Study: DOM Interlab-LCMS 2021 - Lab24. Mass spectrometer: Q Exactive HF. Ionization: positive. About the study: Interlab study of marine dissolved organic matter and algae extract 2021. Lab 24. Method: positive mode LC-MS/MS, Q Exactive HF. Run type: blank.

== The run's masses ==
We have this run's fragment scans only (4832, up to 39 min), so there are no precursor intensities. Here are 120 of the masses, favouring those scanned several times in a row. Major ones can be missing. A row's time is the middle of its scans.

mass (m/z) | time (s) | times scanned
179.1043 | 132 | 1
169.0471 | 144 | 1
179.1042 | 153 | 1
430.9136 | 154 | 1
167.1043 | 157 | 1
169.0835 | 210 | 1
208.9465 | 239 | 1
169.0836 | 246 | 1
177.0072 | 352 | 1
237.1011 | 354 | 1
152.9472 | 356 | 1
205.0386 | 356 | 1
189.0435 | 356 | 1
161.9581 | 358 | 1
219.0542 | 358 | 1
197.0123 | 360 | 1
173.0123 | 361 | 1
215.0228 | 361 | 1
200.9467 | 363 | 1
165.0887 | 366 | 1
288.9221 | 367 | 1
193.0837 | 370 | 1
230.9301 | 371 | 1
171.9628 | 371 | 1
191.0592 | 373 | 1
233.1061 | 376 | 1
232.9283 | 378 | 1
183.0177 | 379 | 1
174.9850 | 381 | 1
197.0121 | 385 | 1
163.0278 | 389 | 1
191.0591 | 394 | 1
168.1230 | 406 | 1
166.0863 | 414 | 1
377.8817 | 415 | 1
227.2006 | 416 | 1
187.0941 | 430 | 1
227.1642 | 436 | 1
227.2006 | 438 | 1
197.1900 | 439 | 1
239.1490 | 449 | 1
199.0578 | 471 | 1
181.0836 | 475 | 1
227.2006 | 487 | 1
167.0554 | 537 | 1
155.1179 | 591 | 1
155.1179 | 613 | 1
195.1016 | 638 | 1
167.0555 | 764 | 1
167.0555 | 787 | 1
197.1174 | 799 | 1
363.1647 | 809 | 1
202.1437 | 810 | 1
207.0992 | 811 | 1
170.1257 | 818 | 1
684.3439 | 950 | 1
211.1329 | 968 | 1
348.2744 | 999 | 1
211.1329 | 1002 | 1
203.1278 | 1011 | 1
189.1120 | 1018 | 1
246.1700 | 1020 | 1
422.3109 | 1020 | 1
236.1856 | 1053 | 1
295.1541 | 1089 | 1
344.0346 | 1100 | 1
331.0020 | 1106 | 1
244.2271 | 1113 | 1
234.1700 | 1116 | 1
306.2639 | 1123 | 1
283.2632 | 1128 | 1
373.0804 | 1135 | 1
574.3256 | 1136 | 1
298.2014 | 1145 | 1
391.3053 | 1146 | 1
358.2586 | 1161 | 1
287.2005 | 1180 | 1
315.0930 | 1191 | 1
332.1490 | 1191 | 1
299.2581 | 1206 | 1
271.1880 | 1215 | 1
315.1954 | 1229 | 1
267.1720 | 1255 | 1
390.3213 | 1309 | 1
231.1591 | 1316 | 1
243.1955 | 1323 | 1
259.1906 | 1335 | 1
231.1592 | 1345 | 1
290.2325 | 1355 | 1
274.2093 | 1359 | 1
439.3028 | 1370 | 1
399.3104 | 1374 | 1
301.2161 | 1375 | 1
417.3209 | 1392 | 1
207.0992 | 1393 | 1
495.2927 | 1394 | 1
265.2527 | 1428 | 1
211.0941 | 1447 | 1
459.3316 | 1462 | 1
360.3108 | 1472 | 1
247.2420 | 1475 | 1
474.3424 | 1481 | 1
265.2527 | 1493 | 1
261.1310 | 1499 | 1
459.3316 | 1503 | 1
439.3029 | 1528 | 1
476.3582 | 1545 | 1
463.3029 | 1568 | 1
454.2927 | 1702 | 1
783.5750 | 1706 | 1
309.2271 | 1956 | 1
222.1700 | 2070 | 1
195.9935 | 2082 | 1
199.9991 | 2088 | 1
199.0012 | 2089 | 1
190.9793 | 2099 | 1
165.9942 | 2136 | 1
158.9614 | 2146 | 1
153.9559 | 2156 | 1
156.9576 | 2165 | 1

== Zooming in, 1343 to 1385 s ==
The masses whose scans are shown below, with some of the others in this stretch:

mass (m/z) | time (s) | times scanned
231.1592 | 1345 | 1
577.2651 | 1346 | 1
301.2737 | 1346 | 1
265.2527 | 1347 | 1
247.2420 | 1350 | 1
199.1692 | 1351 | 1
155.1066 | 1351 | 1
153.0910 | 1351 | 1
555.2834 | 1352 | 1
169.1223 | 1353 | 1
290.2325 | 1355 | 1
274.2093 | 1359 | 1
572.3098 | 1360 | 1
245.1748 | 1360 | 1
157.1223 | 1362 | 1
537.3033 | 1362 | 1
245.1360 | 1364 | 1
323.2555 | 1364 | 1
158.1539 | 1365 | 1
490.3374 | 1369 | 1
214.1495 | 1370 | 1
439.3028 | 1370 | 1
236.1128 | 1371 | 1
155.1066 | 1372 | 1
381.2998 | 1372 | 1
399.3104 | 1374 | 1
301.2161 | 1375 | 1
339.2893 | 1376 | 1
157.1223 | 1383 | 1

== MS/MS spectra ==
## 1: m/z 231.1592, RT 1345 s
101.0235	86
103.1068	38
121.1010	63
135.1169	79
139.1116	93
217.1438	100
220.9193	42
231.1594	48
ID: Ion formula C12H23O4+; adduct and structure open. Estimated probability 0.95.
Candidates for C12H22O4 [M+H]+, with the chance of each: methyl 9-acetyloxynonanoate, COC(=O)CCCCCCCCOC(C)=O, p=0.12; methyl (E)-7,8-dihydroxy-4,8-dimethylnon-3-enoate, COC(=O)CC=C(C)CCC(O)C(C)(C)O, p=0.04; something else, p=0.84
Peak assignments: 231.1594 precursor; 217.1438 C11H21O4+ (loss of CH2); 139.1116 C9H15O+ (loss of C3H8O3); 135.1169 C10H15+; 121.1010 C9H13+; 101.0235 C4H5O3+

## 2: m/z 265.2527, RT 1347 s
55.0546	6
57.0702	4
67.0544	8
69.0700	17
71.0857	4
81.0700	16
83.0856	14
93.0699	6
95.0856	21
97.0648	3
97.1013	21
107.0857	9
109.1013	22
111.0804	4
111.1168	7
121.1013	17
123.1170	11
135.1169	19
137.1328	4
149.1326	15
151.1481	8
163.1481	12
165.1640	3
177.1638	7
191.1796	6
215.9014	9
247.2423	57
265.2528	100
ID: Ion formula C18H33O+; adduct and structure open. Estimated probability 1.00. Class: Fatty Acyls.
Peak assignments: 265.2528 precursor; 247.2423 C18H31+ (loss of H2O); 191.1796 C14H23+ (loss of C4H10O); 177.1638 C13H21+ (loss of C5H12O); 165.1640 C12H21+; 163.1481 C12H19+; 151.1481 C11H19+; 149.1326 C11H17+; 137.1328 C10H17+; 135.1169 C10H15+; 123.1170 C9H15+; 121.1013 C9H13+; 111.1168 C8H15+; 111.0804 C7H11O+; 109.1013 C8H13+; 107.0857 C8H11+; 97.1013 C7H13+; 97.0648 C6H9O+; 95.0856 C7H11+; 93.0699 C7H9+; 83.0856 C6H11+; 81.0700 C6H9+; 71.0857 C5H11+; 69.0700 C5H9+; 67.0544 C5H7+; 57.0702 C4H9+; 55.0546 C4H7+

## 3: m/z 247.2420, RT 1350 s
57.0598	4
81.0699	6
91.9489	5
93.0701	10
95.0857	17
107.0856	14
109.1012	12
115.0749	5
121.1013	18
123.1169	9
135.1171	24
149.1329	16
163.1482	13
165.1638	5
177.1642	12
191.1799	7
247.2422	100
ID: Ion formula C18H31+; adduct and structure open. Estimated probability 1.00.
Peak assignments: 247.2422 precursor; 191.1799 C14H23+ (loss of C4H8); 177.1642 C13H21+ (loss of C5H10); 165.1638 C12H21+ (loss of C6H10); 163.1482 C12H19+ (loss of C6H12); 149.1329 C11H17+ (loss of C7H14); 135.1171 C10H15+; 123.1169 C9H15+; 121.1013 C9H13+; 109.1012 C8H13+; 107.0856 C8H11+; 95.0857 C7H11+; 93.0701 C7H9+; 81.0699 C6H9+

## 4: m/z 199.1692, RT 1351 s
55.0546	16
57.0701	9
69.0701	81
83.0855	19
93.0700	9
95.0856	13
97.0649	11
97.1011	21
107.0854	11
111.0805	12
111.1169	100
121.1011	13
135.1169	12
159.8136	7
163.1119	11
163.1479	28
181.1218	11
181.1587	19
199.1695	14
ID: Likely formula C12H22O2 ([M+H]+, ion C12H23O2+). Estimated probability 0.84.
Peak assignments: 199.1695 precursor; 181.1587 C12H21O+ (loss of H2O); 163.1479 C12H19+ (loss of 2 H2O); 135.1169 C10H15+; 121.1011 C9H13+; 111.1169 C8H15+ (loss of C4H8O2); 111.0805 C7H11O+ (loss of C5H12O); 107.0854 C8H11+; 97.1011 C7H13+; 97.0649 C6H9O+; 95.0856 C7H11+; 93.0700 C7H9+; 83.0855 C6H11+; 69.0701 C5H9+; 57.0701 C4H9+; 55.0546 C4H7+

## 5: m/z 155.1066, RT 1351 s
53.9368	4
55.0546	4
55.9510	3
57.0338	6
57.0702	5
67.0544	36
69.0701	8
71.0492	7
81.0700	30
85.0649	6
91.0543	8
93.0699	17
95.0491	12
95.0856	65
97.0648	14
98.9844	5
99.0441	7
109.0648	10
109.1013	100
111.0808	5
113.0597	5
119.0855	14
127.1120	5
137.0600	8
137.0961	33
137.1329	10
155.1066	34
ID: Likely formula C9H14O2 ([M+H]+, ion C9H15O2+). Estimated probability 0.82.
Candidates for C9H14O2 [M+H]+, with the chance of each: 5-pent-1-enyloxolan-2-one, CCCC=CC1CCC(=O)O1, p=0.18; something else, p=0.82
Peak assignments: 155.1066 precursor; 137.0961 C9H13O+ (loss of H2O); 127.1120 C8H15O+ (loss of CO); 119.0855 C9H11+ (loss of 2 H2O); 113.0597 C6H9O2+ (loss of C3H6); 111.0808 C7H11O+ (loss of C2H4O); 109.1013 C8H13+ (loss of CH2O2); 109.0648 C7H9O+ (loss of C2H6O); 99.0441 C5H7O2+ (loss of C4H8); 97.0648 C6H9O+ (loss of C3H6O); 95.0856 C7H11+ (loss of C2H4O2); 95.0491 C6H7O+ (loss of C3H8O); 93.0699 C7H9+ (loss of C2H6O2); 91.0543 C7H7+; 85.0649 C5H9O+ (loss of C4H6O); 81.0700 C6H9+ (loss of C3H6O2); 71.0492 C4H7O+ (loss of C5H8O); 69.0701 C5H9+ (loss of C4H6O2); 67.0544 C5H7+ (loss of C4H8O2); 57.0702 C4H9+ (loss of C5H6O2); 57.0338 C3H5O+ (loss of C6H10O); 55.0546 C4H7+

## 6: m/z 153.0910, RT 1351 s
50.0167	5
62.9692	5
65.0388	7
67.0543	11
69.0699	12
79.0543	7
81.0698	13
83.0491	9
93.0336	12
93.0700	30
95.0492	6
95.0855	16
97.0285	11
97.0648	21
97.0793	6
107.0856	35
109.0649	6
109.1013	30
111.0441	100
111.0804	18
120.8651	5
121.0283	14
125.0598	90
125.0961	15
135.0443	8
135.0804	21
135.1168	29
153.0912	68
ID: Ion formula C9H13O2+; adduct and structure open. Estimated probability 1.00.
Peak assignments: 153.0912 precursor; 135.0804 C9H11O+ (loss of H2O); 125.0961 C8H13O+ (loss of CO); 125.0598 C7H9O2+ (loss of C2H4); 111.0804 C7H11O+ (loss of C2H2O); 111.0441 C6H7O2+ (loss of C3H6); 109.1013 C8H13+ (loss of CO2); 109.0649 C7H9O+ (loss of C2H4O); 107.0856 C8H11+ (loss of CH2O2); 97.0648 C6H9O+ (loss of C3H4O); 97.0285 C5H5O2+ (loss of C4H8); 95.0855 C7H11+ (loss of C2H2O2); 95.0492 C6H7O+ (loss of C3H6O); 93.0700 C7H9+ (loss of C2H4O2); 93.0336 C6H5O+ (loss of C3H8O); 83.0491 C5H7O+ (loss of C4H6O); 81.0698 C6H9+ (loss of C3H4O2); 79.0543 C6H7+ (loss of C3H6O2); 69.0699 C5H9+ (loss of C4H4O2); 67.0543 C5H7+ (loss of C4H6O2); 65.0388 C5H5+ (loss of C4H8O2)

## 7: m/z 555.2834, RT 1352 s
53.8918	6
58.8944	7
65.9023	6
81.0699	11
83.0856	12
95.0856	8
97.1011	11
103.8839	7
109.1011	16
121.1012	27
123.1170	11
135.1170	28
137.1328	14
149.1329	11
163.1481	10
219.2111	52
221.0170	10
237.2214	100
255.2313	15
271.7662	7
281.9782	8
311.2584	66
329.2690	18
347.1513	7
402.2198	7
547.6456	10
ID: Likely formula C25H46O11S ([M+H]+, ion C25H47O11S+). Estimated probability 0.83. Class: Glycerolipids.
Peak assignments: 329.2690 C19H37O4+; 311.2584 C19H35O3+; 255.2313 C16H31O2+; 237.2214 C16H29O+; 219.2111 C16H27+; 163.1481 C12H19+; 149.1329 C11H17+; 137.1328 C10H17+; 135.1170 C10H15+; 123.1170 C9H15+; 121.1012 C9H13+; 109.1011 C8H13+; 97.1011 C7H13+; 95.0856 C7H11+; 83.0856 C6H11+; 81.0699 C6H9+

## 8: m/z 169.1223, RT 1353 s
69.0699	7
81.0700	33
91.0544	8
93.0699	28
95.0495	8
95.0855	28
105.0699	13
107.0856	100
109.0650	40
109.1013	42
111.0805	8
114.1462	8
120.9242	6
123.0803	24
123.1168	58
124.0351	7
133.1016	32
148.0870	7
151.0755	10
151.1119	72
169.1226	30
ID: Likely formula C10H16O2 ([M+H]+, ion C10H17O2+). Estimated probability 0.95.
Peak assignments: 169.1226 precursor; 151.1119 C10H15O+ (loss of H2O); 133.1016 C10H13+ (loss of 2 H2O); 123.1168 C9H15+ (loss of CH2O2); 123.0803 C8H11O+ (loss of C2H6O); 111.0805 C7H11O+ (loss of C3H6O); 109.1013 C8H13+ (loss of C2H4O2); 109.0650 C7H9O+ (loss of C3H8O); 107.0856 C8H11+ (loss of C2H6O2); 105.0699 C8H9+; 95.0855 C7H11+ (loss of C3H6O2); 95.0495 C6H7O+ (loss of C4H10O); 93.0699 C7H9+ (loss of C3H8O2); 91.0544 C7H7+; 81.0700 C6H9+ (loss of C4H8O2); 69.0699 C5H9+

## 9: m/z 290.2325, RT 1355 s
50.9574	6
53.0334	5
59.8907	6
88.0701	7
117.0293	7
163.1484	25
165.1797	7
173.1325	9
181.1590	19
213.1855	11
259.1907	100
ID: Likely formula C15H28O4 ([M+NH4]+, ion C15H32NO4+). Estimated probability 0.97.
Peak assignments: 259.1907 C14H27O4+ (loss of CH5N); 213.1855 C13H25O2+ (loss of C2H7NO2); 181.1590 C12H21O+; 173.1325 C13H17+; 163.1484 C12H19+

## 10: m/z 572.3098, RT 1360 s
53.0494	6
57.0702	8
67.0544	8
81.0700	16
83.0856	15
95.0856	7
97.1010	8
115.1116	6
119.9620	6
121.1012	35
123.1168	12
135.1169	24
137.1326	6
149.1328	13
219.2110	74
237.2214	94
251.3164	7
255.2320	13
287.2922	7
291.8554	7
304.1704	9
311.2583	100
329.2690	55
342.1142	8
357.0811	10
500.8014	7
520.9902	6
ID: Likely the lipid SQMG 16:1 (C25H46O11S, [M+NH4]+). Estimated probability 0.76.
Peak assignments: 329.2690 C19H37O4+; 311.2583 C19H35O3+; 304.1704 C21H22NO+; 255.2320 C16H31O2+; 237.2214 C16H29O+; 219.2110 C16H27+; 149.1328 C11H17+; 137.1326 C10H17+; 135.1169 C10H15+; 123.1168 C9H15+; 121.1012 C9H13+; 115.1116 C7H15O+; 97.1010 C7H13+; 95.0856 C7H11+; 83.0856 C6H11+; 81.0700 C6H9+; 67.0544 C5H7+; 57.0702 C4H9+

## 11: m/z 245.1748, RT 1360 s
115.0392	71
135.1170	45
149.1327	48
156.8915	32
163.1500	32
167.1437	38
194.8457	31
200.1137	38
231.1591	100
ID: Likely formula C13H24O4 ([M+H]+, ion C13H25O4+). Estimated probability 0.73.
Candidates for C13H24O4 [M+H]+, with the chance of each: 11-acetyloxyundecanoic acid, CC(=O)OCCCCCCCCCCC(=O)O, p=0.12; 3-acetyloxy-8-methyldecanoic acid, CCC(C)CCCCC(CC(=O)O)OC(C)=O, p=0.04; something else, p=0.84
Peak assignments: 231.1591 C12H23O4+ (loss of CH2); 167.1437 C11H19O+ (loss of C2H6O3); 149.1327 C11H17+; 135.1170 C10H15+; 115.0392 C5H7O3+

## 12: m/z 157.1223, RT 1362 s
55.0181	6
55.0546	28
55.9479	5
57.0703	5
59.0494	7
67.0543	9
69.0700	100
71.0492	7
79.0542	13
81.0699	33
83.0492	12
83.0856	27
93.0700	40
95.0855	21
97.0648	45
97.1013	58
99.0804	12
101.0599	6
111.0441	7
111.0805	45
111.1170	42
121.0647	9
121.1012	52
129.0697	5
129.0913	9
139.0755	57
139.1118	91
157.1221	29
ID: Likely formula C9H16O2 ([M+H]+, ion C9H17O2+). Estimated probability 0.94. Class: Lactones.
Candidates for C9H16O2 [M+H]+, with the chance of each: Hept-trans-2-en-1-yl acetate, CCCCC=CCOC(C)=O, p=0.03; hex-2-en-1-yl propanoate, CCCC=CCOC(=O)CC, p=0.03; Delta-nonalactone, CCCCC1CCCC(=O)O1, p=0.03; Allyl hexanoate, C=CCOC(=O)CCCCC, p=0.03; something else, p=0.88
Peak assignments: 157.1221 precursor; 139.1118 C9H15O+ (loss of H2O); 129.0913 C7H13O2+ (loss of C2H4); 121.1012 C9H13+ (loss of 2 H2O); 111.1170 C8H15+ (loss of CH2O2); 111.0805 C7H11O+ (loss of C2H6O); 101.0599 C5H9O2+ (loss of C4H8); 99.0804 C6H11O+ (loss of C3H6O); 97.1013 C7H13+ (loss of C2H4O2); 97.0648 C6H9O+ (loss of C3H8O); 95.0855 C7H11+ (loss of C2H6O2); 93.0700 C7H9+; 83.0856 C6H11+ (loss of C3H6O2); 83.0492 C5H7O+ (loss of C4H10O); 81.0699 C6H9+ (loss of C3H8O2); 79.0542 C6H7+; 71.0492 C4H7O+ (loss of C5H10O); 69.0700 C5H9+ (loss of C4H8O2); 67.0543 C5H7+ (loss of C4H10O2); 59.0494 C3H7O+ (loss of C6H10O); 57.0703 C4H9+; 55.0546 C4H7+; 55.0181 C3H3O+

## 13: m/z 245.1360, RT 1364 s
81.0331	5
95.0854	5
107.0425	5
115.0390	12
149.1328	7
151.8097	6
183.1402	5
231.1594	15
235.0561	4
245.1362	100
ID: Tentative composition C10H22NaO5+. Another ion of the same compound would help confirm this.

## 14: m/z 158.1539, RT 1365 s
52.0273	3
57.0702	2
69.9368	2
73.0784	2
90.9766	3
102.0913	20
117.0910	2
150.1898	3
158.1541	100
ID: Likely formula C9H19NO ([M+H]+, ion C9H20NO+). Estimated probability 0.93.
Peak assignments: 158.1541 precursor; 102.0913 C5H12NO+ (loss of C4H8); 57.0702 C4H9+

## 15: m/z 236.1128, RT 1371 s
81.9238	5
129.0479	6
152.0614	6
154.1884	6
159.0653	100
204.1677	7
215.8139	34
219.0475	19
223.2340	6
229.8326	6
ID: Tentatively triacetin, CC(=O)OCC(COC(C)=O)OC(C)=O (C9H14O6, [M+NH4]+). Estimated probability 0.52.
Candidates for C9H14O6 [M+NH4]+, with the chance of each: triacetin, CC(=O)OCC(COC(C)=O)OC(C)=O, p=0.52; something else, p=0.48
Peak assignments: 159.0653 C7H11O4+ (loss of C2H7NO2)

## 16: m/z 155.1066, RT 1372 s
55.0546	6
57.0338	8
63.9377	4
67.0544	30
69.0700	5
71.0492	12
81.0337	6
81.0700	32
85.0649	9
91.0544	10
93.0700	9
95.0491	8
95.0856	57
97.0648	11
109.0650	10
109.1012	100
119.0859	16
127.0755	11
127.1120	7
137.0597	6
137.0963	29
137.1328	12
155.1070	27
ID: Likely formula C9H14O2 ([M+H]+, ion C9H15O2+). Estimated probability 0.82.
Candidates for C9H14O2 [M+H]+, with the chance of each: 5-pent-1-enyloxolan-2-one, CCCC=CC1CCC(=O)O1, p=0.18; something else, p=0.82
Peak assignments: 155.1070 precursor; 137.0963 C9H13O+ (loss of H2O); 127.1120 C8H15O+ (loss of CO); 127.0755 C7H11O2+ (loss of C2H4); 119.0859 C9H11+ (loss of 2 H2O); 109.1012 C8H13+ (loss of CH2O2); 109.0650 C7H9O+ (loss of C2H6O); 97.0648 C6H9O+ (loss of C3H6O); 95.0856 C7H11+ (loss of C2H4O2); 95.0491 C6H7O+ (loss of C3H8O); 93.0700 C7H9+ (loss of C2H6O2); 91.0544 C7H7+; 85.0649 C5H9O+ (loss of C4H6O); 81.0700 C6H9+ (loss of C3H6O2); 81.0337 C5H5O+ (loss of C4H10O); 71.0492 C4H7O+ (loss of C5H8O); 69.0700 C5H9+ (loss of C4H6O2); 67.0544 C5H7+ (loss of C4H8O2); 57.0338 C3H5O+ (loss of C6H10O); 55.0546 C4H7+

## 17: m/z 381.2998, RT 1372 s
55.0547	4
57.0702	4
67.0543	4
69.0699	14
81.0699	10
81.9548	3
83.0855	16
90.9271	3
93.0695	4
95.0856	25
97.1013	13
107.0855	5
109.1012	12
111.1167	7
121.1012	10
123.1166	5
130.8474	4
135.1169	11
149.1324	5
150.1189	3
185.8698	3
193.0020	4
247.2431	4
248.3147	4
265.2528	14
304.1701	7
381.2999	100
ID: Ion formula C23H41O4+; adduct and structure open. Estimated probability 1.00. Class: Glycerolipids.
Peak assignments: 381.2999 precursor; 265.2528 C18H33O+; 247.2431 C18H31+; 149.1324 C11H17+; 135.1169 C10H15+; 123.1166 C9H15+; 121.1012 C9H13+; 111.1167 C8H15+; 109.1012 C8H13+; 107.0855 C8H11+; 97.1013 C7H13+; 95.0856 C7H11+; 93.0695 C7H9+; 83.0855 C6H11+; 81.0699 C6H9+; 69.0699 C5H9+; 67.0543 C5H7+; 57.0702 C4H9+; 55.0547 C4H7+

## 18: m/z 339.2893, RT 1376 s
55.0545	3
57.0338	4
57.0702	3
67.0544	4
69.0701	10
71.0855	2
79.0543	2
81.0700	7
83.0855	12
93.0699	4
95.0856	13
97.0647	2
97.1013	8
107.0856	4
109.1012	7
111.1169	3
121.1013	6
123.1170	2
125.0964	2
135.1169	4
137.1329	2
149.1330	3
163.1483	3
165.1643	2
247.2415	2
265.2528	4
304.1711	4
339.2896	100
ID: Ion formula C21H39O3+; adduct and structure open. Estimated probability 1.00. Class: Glycerolipids.
Peak assignments: 339.2896 precursor; 265.2528 C18H33O+ (loss of C3H6O2); 247.2415 C18H31+ (loss of C3H8O3); 165.1643 C12H21+; 163.1483 C12H19+; 149.1330 C11H17+; 137.1329 C10H17+; 135.1169 C10H15+; 125.0964 C8H13O+; 123.1170 C9H15+; 121.1013 C9H13+; 111.1169 C8H15+; 109.1012 C8H13+; 107.0856 C8H11+; 97.1013 C7H13+; 97.0647 C6H9O+; 95.0856 C7H11+; 93.0699 C7H9+; 83.0855 C6H11+; 81.0700 C6H9+; 79.0543 C6H7+; 71.0855 C5H11+; 69.0701 C5H9+; 67.0544 C5H7+; 57.0702 C4H9+; 57.0338 C3H5O+; 55.0545 C4H7+

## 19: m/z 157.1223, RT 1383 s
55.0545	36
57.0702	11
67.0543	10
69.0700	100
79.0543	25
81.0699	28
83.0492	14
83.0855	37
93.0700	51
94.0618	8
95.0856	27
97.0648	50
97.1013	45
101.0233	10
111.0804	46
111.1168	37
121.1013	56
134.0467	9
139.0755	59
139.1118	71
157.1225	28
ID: Likely formula C9H16O2 ([M+H]+, ion C9H17O2+). Estimated probability 0.95. Class: Lactones.
Candidates for C9H16O2 [M+H]+, with the chance of each: Hept-trans-2-en-1-yl acetate, CCCCC=CCOC(C)=O, p=0.04; hex-2-en-1-yl propanoate, CCCC=CCOC(=O)CC, p=0.04; Delta-nonalactone, CCCCC1CCCC(=O)O1, p=0.04; Allyl hexanoate, C=CCOC(=O)CCCCC, p=0.03; something else, p=0.85
Peak assignments: 157.1225 precursor; 139.1118 C9H15O+ (loss of H2O); 121.1013 C9H13+ (loss of 2 H2O); 111.1168 C8H15+ (loss of CH2O2); 111.0804 C7H11O+ (loss of C2H6O); 97.1013 C7H13+ (loss of C2H4O2); 97.0648 C6H9O+ (loss of C3H8O); 95.0856 C7H11+ (loss of C2H6O2); 93.0700 C7H9+; 83.0855 C6H11+ (loss of C3H6O2); 83.0492 C5H7O+ (loss of C4H10O); 81.0699 C6H9+ (loss of C3H8O2); 79.0543 C6H7+; 69.0700 C5H9+ (loss of C4H8O2); 67.0543 C5H7+ (loss of C4H10O2); 57.0702 C4H9+; 55.0545 C4H7+

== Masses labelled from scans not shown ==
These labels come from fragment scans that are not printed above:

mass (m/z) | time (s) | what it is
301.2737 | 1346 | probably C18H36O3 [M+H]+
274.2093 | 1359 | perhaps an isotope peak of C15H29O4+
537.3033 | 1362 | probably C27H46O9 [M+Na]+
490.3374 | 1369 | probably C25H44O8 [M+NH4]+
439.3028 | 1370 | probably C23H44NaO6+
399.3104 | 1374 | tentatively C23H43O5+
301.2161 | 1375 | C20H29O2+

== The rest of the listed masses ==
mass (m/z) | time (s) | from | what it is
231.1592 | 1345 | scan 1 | C12H23O4+
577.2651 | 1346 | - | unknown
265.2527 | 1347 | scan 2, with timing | probably [M+H-2H2O]+ of the molecule that gives 301.2737 (C18H36O3)
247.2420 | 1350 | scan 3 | C18H31+
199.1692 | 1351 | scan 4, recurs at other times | probably C12H22O2 [M+H]+ (perhaps background, or a peak's tail)
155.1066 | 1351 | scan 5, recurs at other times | probably C9H14O2 [M+H]+ (perhaps background, or a peak's tail)
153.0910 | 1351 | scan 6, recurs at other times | C9H13O2+ (perhaps background, or a peak's tail)
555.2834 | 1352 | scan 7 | probably C25H46O11S [M+H]+
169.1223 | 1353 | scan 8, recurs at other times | probably C10H16O2 [M+H]+ (perhaps background, or a peak's tail)
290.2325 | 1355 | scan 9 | probably C15H28O4 [M+NH4]+
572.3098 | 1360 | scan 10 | likely SQMG 16:1, C25H46O11S [M+NH4]+
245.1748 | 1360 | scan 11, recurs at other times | probably C13H24O4 [M+H]+ (perhaps background, or a peak's tail)
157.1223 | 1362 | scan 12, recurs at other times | probably C9H16O2 [M+H]+ (perhaps background, or a peak's tail)
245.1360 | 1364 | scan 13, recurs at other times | tentatively C10H22NaO5+ (perhaps background, or a peak's tail)
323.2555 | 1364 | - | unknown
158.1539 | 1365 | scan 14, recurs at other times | probably C9H19NO [M+H]+ (perhaps background, or a peak's tail)
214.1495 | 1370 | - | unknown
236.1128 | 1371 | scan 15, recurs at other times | tentatively triacetin, C9H14O6 [M+NH4]+ (perhaps background, or a peak's tail)
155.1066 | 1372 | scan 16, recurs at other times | probably C9H14O2 [M+H]+ (perhaps background, or a peak's tail)
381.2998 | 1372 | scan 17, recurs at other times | C23H41O4+ (perhaps background, or a peak's tail)
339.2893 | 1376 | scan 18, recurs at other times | C21H39O3+ (perhaps background, or a peak's tail)
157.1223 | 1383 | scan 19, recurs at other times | probably C9H16O2 [M+H]+ (perhaps background, or a peak's tail)

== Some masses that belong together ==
- At 1346 s, 2 masses probably come from one molecule, C18H36O3: 301.2737 [M+H]+ and 265.2527 [M+H-2H2O]+.